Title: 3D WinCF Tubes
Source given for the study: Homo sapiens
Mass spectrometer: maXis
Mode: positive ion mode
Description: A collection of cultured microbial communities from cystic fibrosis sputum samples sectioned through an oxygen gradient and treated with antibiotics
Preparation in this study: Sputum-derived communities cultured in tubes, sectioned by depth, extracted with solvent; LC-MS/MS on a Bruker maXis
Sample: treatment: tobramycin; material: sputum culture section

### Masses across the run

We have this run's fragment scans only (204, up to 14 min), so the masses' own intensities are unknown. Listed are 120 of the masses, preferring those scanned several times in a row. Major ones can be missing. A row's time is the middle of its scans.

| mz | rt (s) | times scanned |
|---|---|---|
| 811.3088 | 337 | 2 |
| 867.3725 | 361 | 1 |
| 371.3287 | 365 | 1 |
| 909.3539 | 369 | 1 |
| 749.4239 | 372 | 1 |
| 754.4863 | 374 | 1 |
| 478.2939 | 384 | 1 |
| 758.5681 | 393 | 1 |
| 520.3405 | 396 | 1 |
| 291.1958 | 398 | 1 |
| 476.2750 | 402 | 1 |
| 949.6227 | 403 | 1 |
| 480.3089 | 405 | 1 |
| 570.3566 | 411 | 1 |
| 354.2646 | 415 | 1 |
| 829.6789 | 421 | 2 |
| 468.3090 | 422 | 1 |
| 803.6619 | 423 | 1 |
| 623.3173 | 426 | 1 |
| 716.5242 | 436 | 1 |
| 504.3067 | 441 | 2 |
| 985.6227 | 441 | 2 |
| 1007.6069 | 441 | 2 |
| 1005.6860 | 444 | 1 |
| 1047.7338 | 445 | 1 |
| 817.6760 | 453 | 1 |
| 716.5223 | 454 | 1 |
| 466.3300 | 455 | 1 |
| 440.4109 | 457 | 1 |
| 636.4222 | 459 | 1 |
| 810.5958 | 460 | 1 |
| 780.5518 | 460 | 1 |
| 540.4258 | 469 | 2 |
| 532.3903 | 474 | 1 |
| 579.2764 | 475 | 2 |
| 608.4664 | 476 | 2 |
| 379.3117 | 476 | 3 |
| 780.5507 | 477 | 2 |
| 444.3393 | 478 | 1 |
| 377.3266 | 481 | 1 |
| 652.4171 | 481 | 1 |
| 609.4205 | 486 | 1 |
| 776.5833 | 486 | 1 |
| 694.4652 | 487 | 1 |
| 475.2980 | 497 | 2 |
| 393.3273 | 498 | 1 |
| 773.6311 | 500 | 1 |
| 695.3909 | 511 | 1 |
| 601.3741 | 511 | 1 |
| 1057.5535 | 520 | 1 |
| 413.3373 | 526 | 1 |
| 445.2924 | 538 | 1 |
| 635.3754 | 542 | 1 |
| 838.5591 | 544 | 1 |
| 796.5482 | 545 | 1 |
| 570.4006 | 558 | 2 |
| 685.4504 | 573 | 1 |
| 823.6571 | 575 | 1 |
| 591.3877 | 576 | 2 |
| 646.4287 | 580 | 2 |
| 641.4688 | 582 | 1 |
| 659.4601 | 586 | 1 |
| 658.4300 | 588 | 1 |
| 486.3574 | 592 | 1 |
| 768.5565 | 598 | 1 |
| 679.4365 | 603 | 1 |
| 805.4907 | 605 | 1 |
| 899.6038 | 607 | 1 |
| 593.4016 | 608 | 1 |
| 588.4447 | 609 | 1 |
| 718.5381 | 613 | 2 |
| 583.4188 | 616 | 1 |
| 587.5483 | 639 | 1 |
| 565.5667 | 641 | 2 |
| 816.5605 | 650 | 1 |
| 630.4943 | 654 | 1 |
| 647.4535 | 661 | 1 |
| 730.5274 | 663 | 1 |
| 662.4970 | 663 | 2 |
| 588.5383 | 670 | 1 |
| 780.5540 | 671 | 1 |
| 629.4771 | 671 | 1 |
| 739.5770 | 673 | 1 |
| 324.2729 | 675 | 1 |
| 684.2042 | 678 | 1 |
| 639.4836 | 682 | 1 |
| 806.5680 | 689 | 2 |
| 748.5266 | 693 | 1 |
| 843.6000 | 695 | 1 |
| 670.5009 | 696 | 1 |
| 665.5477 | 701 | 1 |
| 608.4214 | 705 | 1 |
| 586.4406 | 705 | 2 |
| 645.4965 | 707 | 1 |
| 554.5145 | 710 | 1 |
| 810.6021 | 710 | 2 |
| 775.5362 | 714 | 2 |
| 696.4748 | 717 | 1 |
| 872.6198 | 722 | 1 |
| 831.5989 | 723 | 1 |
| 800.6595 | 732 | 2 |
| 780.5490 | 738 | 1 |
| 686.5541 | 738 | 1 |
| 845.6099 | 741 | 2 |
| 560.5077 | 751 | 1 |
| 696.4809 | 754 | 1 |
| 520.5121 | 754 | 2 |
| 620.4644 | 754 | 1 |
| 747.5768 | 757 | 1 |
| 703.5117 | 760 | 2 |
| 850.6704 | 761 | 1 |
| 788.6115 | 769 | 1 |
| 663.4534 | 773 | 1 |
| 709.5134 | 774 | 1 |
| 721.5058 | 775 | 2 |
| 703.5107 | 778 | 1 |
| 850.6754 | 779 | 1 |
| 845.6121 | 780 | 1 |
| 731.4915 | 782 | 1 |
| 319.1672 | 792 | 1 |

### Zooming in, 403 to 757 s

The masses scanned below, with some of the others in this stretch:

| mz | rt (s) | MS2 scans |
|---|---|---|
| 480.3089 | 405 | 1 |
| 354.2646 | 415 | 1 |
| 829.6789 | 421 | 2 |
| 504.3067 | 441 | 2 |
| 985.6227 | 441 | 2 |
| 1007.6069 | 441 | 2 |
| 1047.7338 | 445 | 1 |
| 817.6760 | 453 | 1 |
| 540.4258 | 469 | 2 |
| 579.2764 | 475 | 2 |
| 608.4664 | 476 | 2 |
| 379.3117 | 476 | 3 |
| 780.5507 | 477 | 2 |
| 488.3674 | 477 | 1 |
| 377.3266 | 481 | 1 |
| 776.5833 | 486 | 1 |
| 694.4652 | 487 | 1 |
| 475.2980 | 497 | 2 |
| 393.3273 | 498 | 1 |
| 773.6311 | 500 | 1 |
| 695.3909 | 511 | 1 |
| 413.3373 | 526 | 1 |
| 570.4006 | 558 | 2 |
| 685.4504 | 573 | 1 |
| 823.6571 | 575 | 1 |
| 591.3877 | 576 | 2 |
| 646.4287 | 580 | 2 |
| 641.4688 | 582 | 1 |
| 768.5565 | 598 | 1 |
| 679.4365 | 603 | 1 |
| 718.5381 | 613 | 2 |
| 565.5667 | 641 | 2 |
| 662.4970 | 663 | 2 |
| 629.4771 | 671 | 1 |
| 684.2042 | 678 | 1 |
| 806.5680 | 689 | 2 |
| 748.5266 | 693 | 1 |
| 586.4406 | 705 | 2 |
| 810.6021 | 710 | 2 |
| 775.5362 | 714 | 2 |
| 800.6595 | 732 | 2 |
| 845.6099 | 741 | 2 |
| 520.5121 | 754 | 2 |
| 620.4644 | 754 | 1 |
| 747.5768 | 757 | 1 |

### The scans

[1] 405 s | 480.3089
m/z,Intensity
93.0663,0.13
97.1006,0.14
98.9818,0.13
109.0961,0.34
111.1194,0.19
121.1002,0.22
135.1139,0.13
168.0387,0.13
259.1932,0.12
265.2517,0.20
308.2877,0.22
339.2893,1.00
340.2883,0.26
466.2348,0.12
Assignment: Composition C23H47NO7P+; not identified further.

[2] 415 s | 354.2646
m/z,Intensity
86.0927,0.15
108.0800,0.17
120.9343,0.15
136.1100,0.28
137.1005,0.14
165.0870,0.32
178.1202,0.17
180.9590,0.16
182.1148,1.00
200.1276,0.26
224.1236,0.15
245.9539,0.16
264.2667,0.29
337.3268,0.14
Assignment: Tentative composition C20H36NO4+. Some main peaks are unassigned, so the spectrum may be mixed.

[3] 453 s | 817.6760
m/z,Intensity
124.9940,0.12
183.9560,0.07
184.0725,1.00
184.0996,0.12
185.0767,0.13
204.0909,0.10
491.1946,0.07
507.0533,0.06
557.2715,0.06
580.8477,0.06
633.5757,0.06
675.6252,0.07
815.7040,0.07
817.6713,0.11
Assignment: A weak lead: PC O-38:2, C46H90NO7P, [M+NH4]+. A better scan would help confirm this.

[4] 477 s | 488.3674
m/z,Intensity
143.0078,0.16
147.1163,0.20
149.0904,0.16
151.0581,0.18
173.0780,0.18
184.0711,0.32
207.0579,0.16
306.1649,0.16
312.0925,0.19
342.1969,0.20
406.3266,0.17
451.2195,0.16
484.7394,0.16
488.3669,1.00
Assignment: Small ions: 149.0904 C5H13N2O3+, 147.1163 C11H15+.

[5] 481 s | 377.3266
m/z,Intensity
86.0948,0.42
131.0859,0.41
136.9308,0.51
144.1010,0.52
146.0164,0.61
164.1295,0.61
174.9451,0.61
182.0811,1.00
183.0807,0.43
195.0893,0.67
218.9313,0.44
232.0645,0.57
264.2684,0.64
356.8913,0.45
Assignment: Small ions: 131.0859 C10H11+, 86.0948 C5H12N+. Often a marker: 86.0948 (leucine or isoleucine immonium); isomers are possible.

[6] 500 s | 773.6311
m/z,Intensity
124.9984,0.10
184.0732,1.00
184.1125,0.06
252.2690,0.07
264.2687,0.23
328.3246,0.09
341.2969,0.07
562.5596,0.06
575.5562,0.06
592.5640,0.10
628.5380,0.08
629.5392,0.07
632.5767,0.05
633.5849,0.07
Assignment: A weak lead: PC O-36:2, C44H86NO7P, [M+H]+. What was isolated is the M+1 isotope of that ion.

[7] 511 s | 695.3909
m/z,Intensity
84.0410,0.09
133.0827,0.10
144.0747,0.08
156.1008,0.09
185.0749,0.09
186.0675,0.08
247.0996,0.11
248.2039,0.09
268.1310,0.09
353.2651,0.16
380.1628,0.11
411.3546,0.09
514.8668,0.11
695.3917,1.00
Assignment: Tentative composition C39H60KO8+. This ion alone may not settle the call.

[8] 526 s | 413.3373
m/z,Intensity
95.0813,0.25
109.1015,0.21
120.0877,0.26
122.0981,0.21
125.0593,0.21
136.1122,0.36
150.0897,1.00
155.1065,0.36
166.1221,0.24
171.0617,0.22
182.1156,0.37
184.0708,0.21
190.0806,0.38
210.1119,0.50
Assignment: Small ions: 136.1122 C9H14N+, 109.1015 C8H13+.

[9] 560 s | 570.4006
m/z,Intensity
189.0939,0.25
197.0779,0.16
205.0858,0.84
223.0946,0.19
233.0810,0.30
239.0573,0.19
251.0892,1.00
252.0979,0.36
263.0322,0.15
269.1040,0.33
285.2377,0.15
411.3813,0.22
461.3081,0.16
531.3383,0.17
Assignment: No annotation.

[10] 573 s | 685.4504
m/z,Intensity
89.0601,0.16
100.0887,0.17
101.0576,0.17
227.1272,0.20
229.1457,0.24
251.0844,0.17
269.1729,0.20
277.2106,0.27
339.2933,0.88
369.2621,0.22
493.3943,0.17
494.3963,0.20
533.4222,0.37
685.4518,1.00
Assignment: Small ions: 89.0601 C4H9O2+. Often a marker: 89.0601 (polyethylene glycol unit); isomers are possible.

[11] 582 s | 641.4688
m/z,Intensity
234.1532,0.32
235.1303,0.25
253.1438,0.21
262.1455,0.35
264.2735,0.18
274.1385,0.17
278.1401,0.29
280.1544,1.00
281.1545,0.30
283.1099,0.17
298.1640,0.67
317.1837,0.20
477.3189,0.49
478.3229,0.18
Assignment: Unassigned.

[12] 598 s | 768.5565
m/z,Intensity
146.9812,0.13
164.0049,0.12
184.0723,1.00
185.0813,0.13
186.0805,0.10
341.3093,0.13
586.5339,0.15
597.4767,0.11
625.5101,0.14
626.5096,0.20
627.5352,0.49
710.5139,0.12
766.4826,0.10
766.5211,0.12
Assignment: Tentative composition C43H79NO8P+.
Fragment ions:
- 185.0813: C9H13O4+
- 627.5352: C41H71O4+ loss of C2H8NO4P
- 710.5139: C40H73NO7P+ loss of C3H6O

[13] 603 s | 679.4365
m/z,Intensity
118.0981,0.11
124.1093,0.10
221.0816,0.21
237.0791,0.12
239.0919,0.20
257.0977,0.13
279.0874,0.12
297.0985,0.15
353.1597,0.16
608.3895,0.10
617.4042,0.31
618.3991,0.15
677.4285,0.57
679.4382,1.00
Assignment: Small ions: 118.0981 C4H12N3O+.

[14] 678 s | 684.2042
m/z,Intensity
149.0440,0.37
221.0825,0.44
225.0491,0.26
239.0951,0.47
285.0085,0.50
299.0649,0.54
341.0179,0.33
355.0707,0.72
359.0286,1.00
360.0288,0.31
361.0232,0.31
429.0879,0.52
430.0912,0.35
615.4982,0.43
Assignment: Likely siloxane background ion. A better scan would help confirm this.

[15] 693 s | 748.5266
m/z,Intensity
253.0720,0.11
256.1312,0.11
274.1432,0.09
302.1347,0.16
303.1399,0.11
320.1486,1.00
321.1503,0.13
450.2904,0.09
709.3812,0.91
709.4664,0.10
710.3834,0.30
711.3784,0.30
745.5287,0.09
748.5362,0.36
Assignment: Tentative composition C43H75NO7P+.

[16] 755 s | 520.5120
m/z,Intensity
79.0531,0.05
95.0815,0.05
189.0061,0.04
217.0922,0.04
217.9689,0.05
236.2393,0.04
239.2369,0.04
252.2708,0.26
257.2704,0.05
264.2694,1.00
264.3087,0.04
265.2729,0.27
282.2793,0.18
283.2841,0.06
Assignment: Composition C34H66NO2+; not identified further. A better scan would help confirm this.
Fragment ions:
- 79.0531: C6H7+
- 239.2369: C16H31O+
- 264.2694: C18H34N+
- 282.2793: C18H36NO+

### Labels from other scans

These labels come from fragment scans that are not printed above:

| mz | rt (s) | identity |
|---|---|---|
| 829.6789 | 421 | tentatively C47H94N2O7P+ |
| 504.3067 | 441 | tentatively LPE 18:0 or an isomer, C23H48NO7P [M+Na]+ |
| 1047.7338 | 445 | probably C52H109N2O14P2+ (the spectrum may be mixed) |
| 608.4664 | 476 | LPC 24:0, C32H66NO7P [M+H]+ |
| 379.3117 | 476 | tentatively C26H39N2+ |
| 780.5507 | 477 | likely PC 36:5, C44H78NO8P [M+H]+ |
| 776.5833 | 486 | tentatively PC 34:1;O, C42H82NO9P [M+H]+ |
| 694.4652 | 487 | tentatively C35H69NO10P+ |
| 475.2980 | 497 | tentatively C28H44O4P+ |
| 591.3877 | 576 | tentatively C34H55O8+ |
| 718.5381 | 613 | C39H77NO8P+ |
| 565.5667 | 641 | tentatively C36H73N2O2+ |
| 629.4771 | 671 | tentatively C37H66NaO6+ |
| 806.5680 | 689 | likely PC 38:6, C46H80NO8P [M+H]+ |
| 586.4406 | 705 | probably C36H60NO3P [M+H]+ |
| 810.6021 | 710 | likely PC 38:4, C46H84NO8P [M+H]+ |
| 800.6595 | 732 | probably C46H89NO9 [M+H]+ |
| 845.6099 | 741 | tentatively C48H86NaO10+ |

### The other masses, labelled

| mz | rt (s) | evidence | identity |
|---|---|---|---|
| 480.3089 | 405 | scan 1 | probably C23H47NO7P+ |
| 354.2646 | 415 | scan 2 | tentatively C20H36NO4+ (the spectrum may be mixed) |
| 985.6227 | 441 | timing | probably [2M+Na]+ of the molecule that gives 504.3067 (tentatively LPE 18:0 or an isomer) |
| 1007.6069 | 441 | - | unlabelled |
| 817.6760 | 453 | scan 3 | tentatively PC O-38:2, C46H90NO7P [M+NH4]+ |
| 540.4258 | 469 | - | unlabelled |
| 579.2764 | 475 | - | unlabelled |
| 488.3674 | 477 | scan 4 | unlabelled |
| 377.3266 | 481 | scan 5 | unlabelled |
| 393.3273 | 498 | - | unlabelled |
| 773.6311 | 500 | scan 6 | perhaps an isotope peak of C44H87NO7P+ |
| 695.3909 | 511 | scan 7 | tentatively C39H60KO8+ |
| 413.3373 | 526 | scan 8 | unlabelled |
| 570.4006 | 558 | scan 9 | unlabelled |
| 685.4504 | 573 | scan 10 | unlabelled |
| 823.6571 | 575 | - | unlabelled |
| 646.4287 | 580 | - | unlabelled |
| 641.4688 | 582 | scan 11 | unlabelled |
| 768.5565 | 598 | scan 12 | tentatively C43H79NO8P+ |
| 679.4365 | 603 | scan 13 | unlabelled |
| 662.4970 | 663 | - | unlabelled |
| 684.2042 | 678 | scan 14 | probably a siloxane background ion |
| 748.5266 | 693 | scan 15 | tentatively C43H75NO7P+ |
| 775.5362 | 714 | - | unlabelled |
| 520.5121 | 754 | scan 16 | probably C34H66NO2+ |
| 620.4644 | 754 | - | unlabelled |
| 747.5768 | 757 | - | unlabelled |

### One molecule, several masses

- At 441 s, 2 masses probably come from one molecule, tentatively LPE 18:0 or an isomer (C23H48NO7P): 504.3067 [M+Na]+ and 985.6227 [2M+Na]+.